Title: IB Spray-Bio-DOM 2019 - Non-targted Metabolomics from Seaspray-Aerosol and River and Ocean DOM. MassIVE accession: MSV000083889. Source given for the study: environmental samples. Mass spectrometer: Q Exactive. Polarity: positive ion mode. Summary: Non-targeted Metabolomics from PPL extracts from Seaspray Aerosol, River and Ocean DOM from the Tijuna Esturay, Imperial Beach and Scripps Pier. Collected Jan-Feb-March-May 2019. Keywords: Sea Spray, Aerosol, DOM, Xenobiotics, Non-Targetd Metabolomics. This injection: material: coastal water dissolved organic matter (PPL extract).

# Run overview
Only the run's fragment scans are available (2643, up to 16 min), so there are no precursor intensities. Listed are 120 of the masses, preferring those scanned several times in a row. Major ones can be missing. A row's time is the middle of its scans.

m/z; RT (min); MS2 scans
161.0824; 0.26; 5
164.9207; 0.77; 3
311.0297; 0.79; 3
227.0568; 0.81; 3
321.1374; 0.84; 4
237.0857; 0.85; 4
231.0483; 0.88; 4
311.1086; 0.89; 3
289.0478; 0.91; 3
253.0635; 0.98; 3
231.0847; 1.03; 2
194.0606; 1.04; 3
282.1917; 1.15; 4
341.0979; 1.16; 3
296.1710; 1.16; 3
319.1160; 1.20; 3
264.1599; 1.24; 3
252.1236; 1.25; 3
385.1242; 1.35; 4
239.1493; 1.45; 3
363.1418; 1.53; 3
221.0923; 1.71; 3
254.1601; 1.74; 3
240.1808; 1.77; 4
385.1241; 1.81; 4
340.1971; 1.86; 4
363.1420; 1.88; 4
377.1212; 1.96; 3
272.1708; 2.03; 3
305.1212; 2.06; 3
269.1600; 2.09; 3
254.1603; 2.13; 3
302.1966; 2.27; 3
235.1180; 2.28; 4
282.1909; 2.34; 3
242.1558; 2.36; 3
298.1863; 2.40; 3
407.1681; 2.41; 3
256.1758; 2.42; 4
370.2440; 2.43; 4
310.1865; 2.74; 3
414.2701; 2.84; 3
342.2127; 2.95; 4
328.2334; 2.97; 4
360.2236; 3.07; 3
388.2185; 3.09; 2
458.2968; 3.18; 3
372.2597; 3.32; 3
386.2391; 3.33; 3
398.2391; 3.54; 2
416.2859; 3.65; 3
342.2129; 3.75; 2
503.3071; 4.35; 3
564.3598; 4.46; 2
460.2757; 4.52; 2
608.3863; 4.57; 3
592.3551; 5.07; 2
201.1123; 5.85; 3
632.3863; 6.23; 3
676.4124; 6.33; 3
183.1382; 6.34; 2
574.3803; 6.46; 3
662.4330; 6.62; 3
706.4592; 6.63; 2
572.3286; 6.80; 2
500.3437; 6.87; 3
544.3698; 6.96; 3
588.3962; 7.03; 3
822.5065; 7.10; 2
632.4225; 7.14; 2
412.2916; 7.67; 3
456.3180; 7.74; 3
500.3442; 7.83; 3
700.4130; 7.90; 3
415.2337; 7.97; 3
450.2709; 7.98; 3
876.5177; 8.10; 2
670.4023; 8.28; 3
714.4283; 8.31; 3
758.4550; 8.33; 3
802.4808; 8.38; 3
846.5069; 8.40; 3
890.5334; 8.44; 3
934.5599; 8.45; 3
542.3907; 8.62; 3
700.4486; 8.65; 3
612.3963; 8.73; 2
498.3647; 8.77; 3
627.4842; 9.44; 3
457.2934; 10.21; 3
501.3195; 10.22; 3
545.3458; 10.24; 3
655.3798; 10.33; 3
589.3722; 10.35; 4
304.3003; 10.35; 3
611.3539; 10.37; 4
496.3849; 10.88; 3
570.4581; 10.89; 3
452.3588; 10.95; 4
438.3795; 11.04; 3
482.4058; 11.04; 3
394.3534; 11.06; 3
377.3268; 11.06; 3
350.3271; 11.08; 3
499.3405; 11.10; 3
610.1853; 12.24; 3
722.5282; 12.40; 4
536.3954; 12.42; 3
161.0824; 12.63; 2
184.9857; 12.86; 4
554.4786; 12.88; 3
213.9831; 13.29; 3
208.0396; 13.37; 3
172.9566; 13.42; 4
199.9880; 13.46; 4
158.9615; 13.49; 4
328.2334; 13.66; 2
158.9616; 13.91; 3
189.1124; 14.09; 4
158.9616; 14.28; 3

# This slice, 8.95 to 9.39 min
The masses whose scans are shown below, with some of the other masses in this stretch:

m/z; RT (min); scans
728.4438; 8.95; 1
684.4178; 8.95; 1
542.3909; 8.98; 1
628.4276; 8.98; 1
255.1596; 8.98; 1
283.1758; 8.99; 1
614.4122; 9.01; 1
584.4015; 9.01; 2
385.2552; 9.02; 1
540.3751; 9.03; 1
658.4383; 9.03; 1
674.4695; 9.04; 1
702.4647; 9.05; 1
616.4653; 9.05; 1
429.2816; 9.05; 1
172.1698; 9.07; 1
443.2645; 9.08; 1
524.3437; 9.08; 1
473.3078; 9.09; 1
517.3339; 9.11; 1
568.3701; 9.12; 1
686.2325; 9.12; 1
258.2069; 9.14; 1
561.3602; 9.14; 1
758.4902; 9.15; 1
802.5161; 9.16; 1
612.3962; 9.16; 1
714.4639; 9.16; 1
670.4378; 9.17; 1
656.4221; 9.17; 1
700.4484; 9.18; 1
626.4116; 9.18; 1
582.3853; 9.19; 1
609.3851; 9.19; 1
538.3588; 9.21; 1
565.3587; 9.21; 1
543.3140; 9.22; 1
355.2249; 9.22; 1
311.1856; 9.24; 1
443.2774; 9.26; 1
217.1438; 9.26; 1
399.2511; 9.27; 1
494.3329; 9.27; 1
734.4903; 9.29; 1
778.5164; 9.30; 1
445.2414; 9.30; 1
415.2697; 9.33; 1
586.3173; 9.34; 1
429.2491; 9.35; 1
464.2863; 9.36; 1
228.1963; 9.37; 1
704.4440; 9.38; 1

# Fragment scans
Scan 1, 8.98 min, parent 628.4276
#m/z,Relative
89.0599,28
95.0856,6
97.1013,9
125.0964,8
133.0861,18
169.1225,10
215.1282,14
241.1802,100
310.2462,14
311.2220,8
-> Ion C30H62NO12+, likely [M+NH4]+ of C30H58O12; structure open.
Annotated peaks: 89.0599: C4H9O2+; 95.0856: C7H11+; 97.1013: C7H13+; 125.0964: C8H13O+; 169.1225: C10H17O2+; 215.1282: C11H19O4+; 241.1802: C14H25O3+; 311.2220: C18H31O4+

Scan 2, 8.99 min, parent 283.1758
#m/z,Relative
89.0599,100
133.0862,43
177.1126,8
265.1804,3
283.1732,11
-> C12H26O7, seen as [M+H]+. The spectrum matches Hexaethylene glycol, C(COCCOCCOCCO)OCCOCCO (MSI level 2). Belongs to Organic oxygen compounds > Organooxygen compounds.
Annotated peaks: 89.0599: C4H9O2+ from *CCOCCO; 283.1732: C12H27O7+ (precursor)

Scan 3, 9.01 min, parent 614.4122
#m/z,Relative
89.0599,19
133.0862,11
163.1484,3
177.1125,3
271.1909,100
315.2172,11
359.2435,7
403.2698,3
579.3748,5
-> Low-mass fragments fit 89.0599 C4H9O2+. Possible markers: 89.0599 (polyethylene glycol unit). Formula: undetermined. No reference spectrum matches.

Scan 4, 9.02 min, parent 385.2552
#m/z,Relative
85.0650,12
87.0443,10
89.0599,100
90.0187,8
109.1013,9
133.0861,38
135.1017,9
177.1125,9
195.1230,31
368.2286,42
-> Precursor loses NH3 to 368.2286. Low-mass fragments fit 135.1017 C6H15O3+, 109.1013 C8H13+, 89.0599 C4H9O2+, 87.0443 C4H7O2+, 85.0650 C5H9O+. Possible markers: 89.0599 (polyethylene glycol unit). Formula candidates: C16H37N2O8+, score 0.45. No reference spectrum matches.

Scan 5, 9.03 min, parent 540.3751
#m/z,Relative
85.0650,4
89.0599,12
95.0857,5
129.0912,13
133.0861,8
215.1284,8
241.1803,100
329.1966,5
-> Ion C26H54NO10+, likely [M+NH4]+ of C26H50O10; structure open.
Annotated peaks: 85.0650: C5H9O+; 89.0599: C4H9O2+; 95.0857: C7H11+; 129.0912: C7H13O2+; 215.1284: C11H19O4+; 241.1803: C14H25O3+

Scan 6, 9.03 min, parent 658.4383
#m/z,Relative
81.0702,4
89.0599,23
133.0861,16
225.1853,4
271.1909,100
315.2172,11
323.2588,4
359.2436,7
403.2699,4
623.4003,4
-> Ion formula probably C31H64NO13+. This spectrum alone may not be enough to confirm it.
Annotated peaks: 89.0599: C4H9O2+; 271.1909: C15H27O4+; 315.2172: C17H31O5+; 323.2588: C20H35O3+; 359.2436: C19H35O6+

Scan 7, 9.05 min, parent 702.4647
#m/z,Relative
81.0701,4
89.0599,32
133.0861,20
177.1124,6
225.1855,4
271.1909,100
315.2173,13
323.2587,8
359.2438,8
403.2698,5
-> Formula candidates: C33H68NO14+, score 0.60. If right, neutral C33H64O14, [M+NH4]+. If C33H68NO14+: assigned product ions: 359.2438 C19H35O6+, 323.2587 C20H35O3+, 315.2173 C17H31O5+, 271.1909 C15H27O4+, 225.1855 C14H25O2+, 89.0599 C4H9O2+, 81.0701 C6H9+. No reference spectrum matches.

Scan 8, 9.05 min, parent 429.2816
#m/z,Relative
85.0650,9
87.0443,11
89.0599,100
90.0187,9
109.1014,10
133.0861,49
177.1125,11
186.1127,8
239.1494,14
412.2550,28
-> Ion C21H42NaO7+, likely [M+Na]+ of C21H42O7; structure open. Another ion of the same compound would help confirm this.
Annotated peaks: 85.0650: C5H9O+; 87.0443: C4H7O2+; 89.0599: C4H9O2+; 109.1014: C8H13+; 239.1494: C10H23O6+

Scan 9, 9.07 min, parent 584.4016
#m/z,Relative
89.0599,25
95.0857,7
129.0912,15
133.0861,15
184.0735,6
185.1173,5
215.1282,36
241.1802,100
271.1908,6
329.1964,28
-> Formula candidates: C28H58NO11+, score 0.60. If right, neutral C28H54O11, [M+NH4]+. If C28H58NO11+: peaks explained: 271.1908 C15H27O4+, 241.1802 C14H25O3+, 215.1282 C11H19O4+, 185.1173 C10H17O3+, 129.0912 C7H13O2+, 95.0857 C7H11+, 89.0599 C4H9O2+. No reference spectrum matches.

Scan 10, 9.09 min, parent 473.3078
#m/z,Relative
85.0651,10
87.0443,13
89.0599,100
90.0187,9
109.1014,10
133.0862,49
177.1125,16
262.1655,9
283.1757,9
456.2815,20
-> Precursor loses NH3 to 456.2815. Low-mass fragments fit 109.1014 C8H13+, 89.0599 C4H9O2+, 87.0443 C4H7O2+, 85.0651 C5H9O+. Possible markers: 89.0599 (polyethylene glycol unit). Formula: undetermined. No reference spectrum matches.

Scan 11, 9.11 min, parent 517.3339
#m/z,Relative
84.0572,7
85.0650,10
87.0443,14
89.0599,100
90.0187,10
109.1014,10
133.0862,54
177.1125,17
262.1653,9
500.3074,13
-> Ion formula probably C22H49N2O11+.
Annotated peaks: 85.0650: C5H9O+; 87.0443: C4H7O2+; 89.0599: C4H9O2+; 90.0187: C2H4NO3+; 109.1014: C8H13+; 262.1653: C12H24NO5+; 500.3074: C22H46NO11+ (NH3 lost)

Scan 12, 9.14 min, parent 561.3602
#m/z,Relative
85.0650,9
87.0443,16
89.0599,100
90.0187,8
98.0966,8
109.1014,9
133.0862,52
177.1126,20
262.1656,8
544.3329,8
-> Low-mass fragments fit 109.1014 C8H13+, 98.0966 C6H12N+, 89.0599 C4H9O2+, 87.0443 C4H7O2+, 85.0650 C5H9O+. Possible markers: 89.0599 (polyethylene glycol unit). Formula candidates: C24H53N2O12+, score 0.13. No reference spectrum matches.

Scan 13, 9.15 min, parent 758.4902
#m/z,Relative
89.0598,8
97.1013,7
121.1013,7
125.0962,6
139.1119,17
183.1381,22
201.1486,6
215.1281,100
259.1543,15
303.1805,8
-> Ion formula probably C34H73NNaO15+. Another ion of the same compound would help confirm this.
Annotated peaks: 89.0598: C4H9O2+; 97.1013: C7H13+; 121.1013: C9H13+; 125.0962: C8H13O+; 139.1119: C9H15O+; 183.1381: C11H19O2+; 201.1486: C11H21O3+; 215.1281: C11H19O4+; 259.1543: C13H23O5+; 303.1805: C15H27O6+

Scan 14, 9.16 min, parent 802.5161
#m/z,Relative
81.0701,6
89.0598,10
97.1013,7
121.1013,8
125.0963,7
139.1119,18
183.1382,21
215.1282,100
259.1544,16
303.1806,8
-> Low-mass fragments fit 139.1119 C9H15O+, 125.0963 C8H13O+, 121.1013 C9H13+, 97.1013 C7H13+, 89.0598 C4H9O2+, 81.0701 C6H9+. Formula: undetermined. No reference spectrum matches.

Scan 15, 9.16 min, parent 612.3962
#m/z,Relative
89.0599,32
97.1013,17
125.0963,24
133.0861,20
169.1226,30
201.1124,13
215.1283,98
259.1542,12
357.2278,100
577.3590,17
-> Ion C29H58NO12+, likely [M+NH4]+ of C29H54O12; structure open.
Annotated peaks: 89.0599: C4H9O2+; 97.1013: C7H13+; 125.0963: C8H13O+; 169.1226: C10H17O2+; 201.1124: C10H17O4+; 215.1283: C11H19O4+; 259.1542: C13H23O5+; 577.3590: C29H53O11+ (H2O + NH3 lost)

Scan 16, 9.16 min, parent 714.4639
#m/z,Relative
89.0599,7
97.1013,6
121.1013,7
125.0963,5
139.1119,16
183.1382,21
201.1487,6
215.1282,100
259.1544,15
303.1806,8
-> [M+NH4]+ of C34H64O14; a weak lead is CCCCCCCCCC(=O)OCCOCCOCCOCCOCCOCCOCCOCCOCCOC(=O)CCCCC(=O)O or something close to it.
Annotated peaks: 89.0599: C4H9O2+; 97.1013: C7H13+; 121.1013: C9H13+; 125.0963: C8H13O+; 139.1119: C9H15O+; 183.1382: C11H19O2+; 201.1487: C11H21O3+; 215.1282: C11H19O4+; 259.1544: C13H23O5+; 303.1806: C15H27O6+

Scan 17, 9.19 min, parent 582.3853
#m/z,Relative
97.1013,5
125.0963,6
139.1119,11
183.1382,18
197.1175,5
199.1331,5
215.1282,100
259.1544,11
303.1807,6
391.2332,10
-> Ion C28H56NO11+, likely [M+NH4]+ of C28H52O11; structure open.
Annotated peaks: 97.1013: C7H13+; 125.0963: C8H13O+; 139.1119: C9H15O+; 183.1382: C11H19O2+; 197.1175: C11H17O3+; 199.1331: C11H19O3+; 215.1282: C11H19O4+; 259.1544: C13H23O5+; 303.1807: C15H27O6+; 391.2332: C19H35O8+

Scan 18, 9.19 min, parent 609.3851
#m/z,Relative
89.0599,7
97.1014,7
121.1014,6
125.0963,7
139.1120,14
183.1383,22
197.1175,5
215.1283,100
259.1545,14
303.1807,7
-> Ion formula probably C30H57O12+.
Annotated peaks: 89.0599: C4H9O2+; 97.1014: C7H13+; 121.1014: C9H13+; 125.0963: C8H13O+; 139.1120: C9H15O+; 183.1383: C11H19O2+; 197.1175: C11H17O3+; 215.1283: C11H19O4+; 259.1545: C13H23O5+; 303.1807: C15H27O6+

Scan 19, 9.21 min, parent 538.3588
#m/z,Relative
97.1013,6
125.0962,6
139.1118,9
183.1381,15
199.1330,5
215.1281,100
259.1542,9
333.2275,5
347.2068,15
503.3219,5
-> Ion C26H52NO10+, likely [M+NH4]+ of C26H48O10; structure open.
Annotated peaks: 97.1013: C7H13+; 125.0962: C8H13O+; 139.1118: C9H15O+; 183.1381: C11H19O2+; 199.1330: C11H19O3+; 215.1281: C11H19O4+; 259.1542: C13H23O5+; 333.2275: C17H33O6+; 347.2068: C17H31O7+; 503.3219: C26H47O9+ (H2O + NH3 lost)

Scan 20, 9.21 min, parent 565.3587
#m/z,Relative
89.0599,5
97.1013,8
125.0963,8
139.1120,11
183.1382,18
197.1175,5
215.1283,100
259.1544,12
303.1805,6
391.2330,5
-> Comes out with scan 17, and the two masses fit one molecule, C28H52O11, as [M+NH4]+ there and [M+H]+ here. The ion is then C28H53O11+.
Annotated peaks: 89.0599: C4H9O2+; 97.1013: C7H13+; 125.0963: C8H13O+; 139.1120: C9H15O+; 183.1382: C11H19O2+; 197.1175: C11H17O3+; 215.1283: C11H19O4+; 259.1544: C13H23O5+; 303.1805: C15H27O6+; 391.2330: C19H35O8+
Candidates for C28H52O11 [M+H]+, with the chance of each: OC1CCC2OCCOCCOCCOCCOC3CCCCC3OCCOCCOCCOCCOC2C1 (in silico) (0.11); none of these (0.89)

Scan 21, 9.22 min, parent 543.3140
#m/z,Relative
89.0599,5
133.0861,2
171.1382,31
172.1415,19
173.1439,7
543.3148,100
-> Comes out with scan 19, and together they fit one molecule, C26H48O10, as [M+NH4]+ there and [M+Na]+ here. So this ion is probably C26H48NaO10+.
Annotated peaks: 89.0599: C4H9O2+; 171.1382: C10H19O2+; 543.3148: C26H48NaO10+ (precursor)

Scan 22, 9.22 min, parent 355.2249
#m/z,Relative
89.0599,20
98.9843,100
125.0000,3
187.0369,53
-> Ion C16H36O6P+, likely [M+H]+ of C16H35O6P; structure open.
Annotated peaks: 89.0599: C4H9O2+; 98.9843: H4O4P+; 187.0369: C4H12O6P+
Candidates for C16H35O6P [M+H]+, with the chance of each: 2-(2-dodecoxyethoxy)ethyl dihydrogen phosphate, CCCCCCCCCCCCOCCOCCOP(=O)(O)O (0.27); none of these (0.73)

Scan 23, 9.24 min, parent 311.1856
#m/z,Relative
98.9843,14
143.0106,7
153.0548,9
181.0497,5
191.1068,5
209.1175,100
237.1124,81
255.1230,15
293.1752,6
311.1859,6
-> Ion C17H27O5+, likely [M+H]+ of C17H26O5; structure open.
Annotated peaks: 153.0548: C8H9O3+; 181.0497: C9H9O4+; 191.1068: C12H15O2+; 209.1175: C12H17O3+; 237.1124: C13H17O4+ (C4H10O lost); 255.1230: C13H19O5+ (C4H8 lost); 293.1752: C17H25O4+ (H2O lost); 311.1859: C17H27O5+ (precursor)

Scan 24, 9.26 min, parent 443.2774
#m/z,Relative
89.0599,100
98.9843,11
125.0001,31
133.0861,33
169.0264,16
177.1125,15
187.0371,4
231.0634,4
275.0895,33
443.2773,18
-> [M+H]+ of C20H43O8P; a weak lead is CCCCCCCCCCCCOCCOCCOCCOCCOP(=O)(O)O or something close to it. Class: Organic phosphoric acids and derivatives.
Annotated peaks: 89.0599: C4H9O2+; 98.9843: H4O4P+; 125.0001: C2H6O4P+; 169.0264: C4H10O5P+; 187.0371: C4H12O6P+; 275.0895: C8H20O8P+; 443.2773: C20H44O8P+ (precursor)

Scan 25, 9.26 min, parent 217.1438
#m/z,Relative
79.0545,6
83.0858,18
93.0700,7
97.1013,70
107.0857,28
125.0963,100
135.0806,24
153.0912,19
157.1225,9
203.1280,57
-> Ion C11H21O4+, likely [M+H]+ of C11H20O4; structure open. Class: Fatty Acyls.
Annotated peaks: 79.0545: C6H7+; 83.0858: C6H11+; 93.0700: C7H9+; 97.1013: C7H13+; 107.0857: C8H11+; 125.0963: C8H13O+ (C3H8O3 lost); 135.0806: C9H11O+; 153.0912: C9H13O2+; 157.1225: C9H17O2+ (C2H4O2 lost); 203.1280: C10H19O4+ (CH2 lost)
Candidates for C11H20O4 [M+H]+, with the chance of each: Dimethyl azelate, COC(=O)CCCCCCCC(=O)OC (0.58); 10-Methoxy-10-oxodecanoic acid, COC(=O)CCCCCCCCC(=O)O (0.04); none of these (0.38)

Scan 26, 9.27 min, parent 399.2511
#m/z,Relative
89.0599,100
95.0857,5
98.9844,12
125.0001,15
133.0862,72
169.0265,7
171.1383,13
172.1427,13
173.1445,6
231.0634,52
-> [M+H]+ of C18H39O7P; a weak lead is 2-[2-(2-dodecoxyethoxy)ethoxy]ethyl dihydrogen phosphate, CCCCCCCCCCCCOCCOCCOCCOP(=O)(O)O or something close to it. Class: Organic phosphoric acids and derivatives.
Annotated peaks: 89.0599: C4H9O2+; 95.0857: C7H11+; 98.9844: H4O4P+; 125.0001: C2H6O4P+; 169.0265: C4H10O5P+; 171.1383: C10H19O2+; 231.0634: C6H16O7P+

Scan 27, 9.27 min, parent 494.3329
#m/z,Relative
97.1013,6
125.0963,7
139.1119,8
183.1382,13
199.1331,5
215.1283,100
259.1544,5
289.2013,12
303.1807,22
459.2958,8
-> Ion C24H48NO9+, likely [M+NH4]+ of C24H44O9; structure open.
Annotated peaks: 97.1013: C7H13+; 125.0963: C8H13O+; 139.1119: C9H15O+; 183.1382: C11H19O2+; 199.1331: C11H19O3+; 215.1283: C11H19O4+; 259.1544: C13H23O5+; 289.2013: C15H29O5+; 303.1807: C15H27O6+; 459.2958: C24H43O8+ (H2O + NH3 lost)

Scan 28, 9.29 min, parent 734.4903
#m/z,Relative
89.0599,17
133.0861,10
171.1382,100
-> [M+NH4]+ of C34H68O15, probably CCCCCCCC(=O)OCCOCCOCCOCCOCCOCCOCCOCCOCCOCCOCCOCCOCCO. Class: Fatty Acyls.
Annotated peaks: 89.0599: C4H9O2+ from *CCOCCO; 171.1382: C10H19O2+ from *CCOC(=O)CCCCCCC
Candidates for C34H68O15 [M+NH4]+, with the chance of each: CCCCCCCC(=O)OCCOCCOCCOCCOCCOCCOCCOCCOCCOCCOCCOCCOCCO (0.73); CCCCC(CC)C(=O)OCCOCCOCCOCCOCCOCCOCCOCCOCCOCCOCCOCCOCCO (0.04); none of these (0.23)

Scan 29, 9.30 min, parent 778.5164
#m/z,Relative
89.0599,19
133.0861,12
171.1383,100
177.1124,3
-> [M+NH4]+ of C36H72O16, probably CCCCCCCC(=O)OCCOCCOCCOCCOCCOCCOCCOCCOCCOCCOCCOCCOCCOCCO. Class: Fatty Acyls.
Annotated peaks: 89.0599: C4H9O2+ from *CCOCCO; 171.1383: C10H19O2+ from *CCOC(=O)CCCCCCC
Candidates for C36H72O16 [M+NH4]+, with the chance of each: CCCCCCCC(=O)OCCOCCOCCOCCOCCOCCOCCOCCOCCOCCOCCOCCOCCOCCO (0.71); CCCCC(CC)C(=O)OCCOCCOCCOCCOCCOCCOCCOCCOCCOCCOCCOCCOCCOCCO (0.04); none of these (0.25)

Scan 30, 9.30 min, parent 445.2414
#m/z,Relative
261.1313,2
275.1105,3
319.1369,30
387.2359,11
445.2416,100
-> Ion C20H38NaO9+, likely [M+Na]+ of C20H38O9; structure open. Class: Carboxylic acids and derivatives.
Annotated peaks: 261.1313: C10H22NaO6+; 275.1105: C10H20NaO7+; 319.1369: C12H24NaO8+; 387.2359: C18H36NaO7+ (C2H2O2 lost); 445.2416: C20H38NaO9+ (precursor)
Candidates for C20H38O9 [M+Na]+, with the chance of each: CCCCCCCC(=O)OCCOCCOCCOCCOCCOCC(=O)O (0.45); CCCCC(CC)C(=O)OCCOCCOCCOCCOCCOCC(=O)O (0.26); none of these (0.29)

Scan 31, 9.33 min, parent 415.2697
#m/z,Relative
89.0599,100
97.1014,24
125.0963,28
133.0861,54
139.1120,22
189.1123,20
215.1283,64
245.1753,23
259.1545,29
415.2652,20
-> Ion formula probably C22H39O7+.
Annotated peaks: 89.0599: C4H9O2+; 97.1014: C7H13+; 125.0963: C8H13O+; 139.1120: C9H15O+; 189.1123: C9H17O4+; 215.1283: C11H19O4+; 245.1753: C13H25O4+; 259.1545: C13H23O5+; 415.2652: C22H39O7+ (precursor)

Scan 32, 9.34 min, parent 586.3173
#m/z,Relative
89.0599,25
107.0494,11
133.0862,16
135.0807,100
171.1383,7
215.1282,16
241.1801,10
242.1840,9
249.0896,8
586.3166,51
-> Ion formula probably C36H44NO6+. Class: Benzene and substituted derivatives.
Annotated peaks: 107.0494: C7H7O+; 135.0807: C9H11O+; 171.1383: C10H19O2+; 215.1282: C11H19O4+; 241.1801: C14H25O3+; 586.3166: C36H44NO6+ (precursor)

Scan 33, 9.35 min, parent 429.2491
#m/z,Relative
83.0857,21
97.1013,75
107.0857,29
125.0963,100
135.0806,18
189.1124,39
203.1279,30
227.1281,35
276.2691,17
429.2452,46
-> Composition C22H37O8+; not identified further.
Annotated peaks: 83.0857: C6H11+; 97.1013: C7H13+; 107.0857: C8H11+; 125.0963: C8H13O+; 135.0806: C9H11O+; 189.1124: C9H17O4+; 203.1279: C10H19O4+; 227.1281: C12H19O4+; 429.2452: C22H37O8+ (precursor)

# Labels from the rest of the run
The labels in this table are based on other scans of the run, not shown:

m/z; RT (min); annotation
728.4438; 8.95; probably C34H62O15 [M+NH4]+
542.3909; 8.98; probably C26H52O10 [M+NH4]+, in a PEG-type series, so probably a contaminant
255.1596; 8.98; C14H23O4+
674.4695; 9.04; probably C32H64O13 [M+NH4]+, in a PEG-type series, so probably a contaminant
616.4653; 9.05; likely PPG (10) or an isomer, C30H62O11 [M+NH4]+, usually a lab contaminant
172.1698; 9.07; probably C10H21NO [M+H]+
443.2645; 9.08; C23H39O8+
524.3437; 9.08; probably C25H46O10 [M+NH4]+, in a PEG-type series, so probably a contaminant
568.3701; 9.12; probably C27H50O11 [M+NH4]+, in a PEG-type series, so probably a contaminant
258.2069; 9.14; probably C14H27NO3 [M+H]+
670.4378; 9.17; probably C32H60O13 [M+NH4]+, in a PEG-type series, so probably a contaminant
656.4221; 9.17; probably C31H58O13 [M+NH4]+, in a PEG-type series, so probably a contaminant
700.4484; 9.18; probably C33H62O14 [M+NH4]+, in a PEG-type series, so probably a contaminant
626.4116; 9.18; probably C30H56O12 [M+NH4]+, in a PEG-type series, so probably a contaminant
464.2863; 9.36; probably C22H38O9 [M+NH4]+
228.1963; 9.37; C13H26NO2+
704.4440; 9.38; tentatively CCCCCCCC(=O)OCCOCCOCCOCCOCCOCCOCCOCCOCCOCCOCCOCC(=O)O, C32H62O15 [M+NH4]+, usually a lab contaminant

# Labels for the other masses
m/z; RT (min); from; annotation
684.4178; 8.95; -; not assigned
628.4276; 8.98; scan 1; probably C30H58O12 [M+NH4]+, in a PEG-type series, so probably a contaminant
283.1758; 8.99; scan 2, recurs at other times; putatively Hexaethylene glycol, C12H26O7 [M+H]+, usually a lab contaminant (perhaps background, or a peak's tail)
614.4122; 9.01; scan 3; not assigned
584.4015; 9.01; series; probably a PEG-type polymer or detergent, one of a series 44.026 Da apart in neutral mass
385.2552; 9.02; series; probably a PEG-type polymer or detergent, one of a series 44.026 Da apart in neutral mass
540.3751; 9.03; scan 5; probably C26H50O10 [M+NH4]+, in a PEG-type series, so probably a contaminant
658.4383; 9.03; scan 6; tentatively C31H64NO13+
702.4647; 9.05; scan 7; not assigned
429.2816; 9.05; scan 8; probably C21H42O7 [M+Na]+, in a PEG-type series, so probably a contaminant
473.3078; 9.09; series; probably a PEG-type polymer or detergent, one of a series 44.026 Da apart in neutral mass
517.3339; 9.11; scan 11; tentatively C22H49N2O11+
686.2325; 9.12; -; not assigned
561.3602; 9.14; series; probably a PEG-type polymer or detergent, one of a series 44.026 Da apart in neutral mass
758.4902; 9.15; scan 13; tentatively C34H73NNaO15+, in a PEG-type series, so probably a contaminant
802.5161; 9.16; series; probably a PEG-type polymer or detergent, one of a series 44.026 Da apart in neutral mass
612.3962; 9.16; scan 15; probably C29H54O12 [M+NH4]+, in a PEG-type series, so probably a contaminant
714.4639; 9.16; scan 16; tentatively CCCCCCCCCC(=O)OCCOCCOCCOCCOCCOCCOCCOCCOCCOC(=O)CCCCC(=O)O or an isomer, C34H64O14 [M+NH4]+, usually a lab contaminant
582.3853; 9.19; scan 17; probably C28H52O11 [M+NH4]+, in a PEG-type series, so probably a contaminant
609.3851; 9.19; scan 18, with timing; probably [M+H]+ of the molecule that gives 626.4116 (C30H56O12), in a PEG-type series, so probably a contaminant
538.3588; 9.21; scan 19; probably C26H48O10 [M+NH4]+, in a PEG-type series, so probably a contaminant
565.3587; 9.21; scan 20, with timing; probably [M+H]+ of the molecule that gives 582.3853 (C28H52O11), in a PEG-type series, so probably a contaminant
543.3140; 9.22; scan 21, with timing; probably [M+Na]+ of the molecule that gives 538.3588 (C26H48O10), in a PEG-type series, so probably a contaminant
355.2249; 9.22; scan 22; probably C16H35O6P [M+H]+
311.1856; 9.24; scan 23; probably C17H26O5 [M+H]+
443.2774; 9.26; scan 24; tentatively CCCCCCCCCCCCOCCOCCOCCOCCOP(=O)(O)O or an isomer, C20H43O8P [M+H]+, usually a lab contaminant
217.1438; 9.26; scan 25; probably C11H20O4 [M+H]+
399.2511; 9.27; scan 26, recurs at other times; tentatively 2-[2-(2-dodecoxyethoxy)ethoxy]ethyl dihydrogen phosphate or an isomer, C18H39O7P [M+H]+, usually a lab contaminant (perhaps background, or a peak's tail)
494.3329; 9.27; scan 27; probably C24H44O9 [M+NH4]+, in a PEG-type series, so probably a contaminant
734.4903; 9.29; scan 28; likely CCCCCCCC(=O)OCCOCCOCCOCCOCCOCCOCCOCCOCCOCCOCCOCCOCCO, C34H68O15 [M+NH4]+, usually a lab contaminant
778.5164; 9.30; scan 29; likely CCCCCCCC(=O)OCCOCCOCCOCCOCCOCCOCCOCCOCCOCCOCCOCCOCCOCCO, C36H72O16 [M+NH4]+, usually a lab contaminant
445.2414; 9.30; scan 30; probably C20H38O9 [M+Na]+
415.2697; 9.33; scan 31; tentatively C22H39O7+
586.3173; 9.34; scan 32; tentatively C36H44NO6+
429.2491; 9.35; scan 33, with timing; probably [M+H-H2O]+ of the molecule that gives 464.2863 (C22H38O9)

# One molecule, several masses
- At 9.18 min, 2 masses probably come from one molecule, C30H56O12, in a PEG-type series, so probably a contaminant: 626.4116 [M+NH4]+ and 609.3851 [M+H]+.
- At 9.19 min, 2 masses probably come from one molecule, C28H52O11, in a PEG-type series, so probably a contaminant: 582.3853 [M+NH4]+ and 565.3587 [M+H]+.
- At 9.21 min, 2 masses probably come from one molecule, C26H48O10, in a PEG-type series, so probably a contaminant: 538.3588 [M+NH4]+ and 543.3140 [M+Na]+.
- At 9.36 min, 2 masses probably come from one molecule, C22H38O9: 464.2863 [M+NH4]+ and 429.2491 [M+H-H2O]+.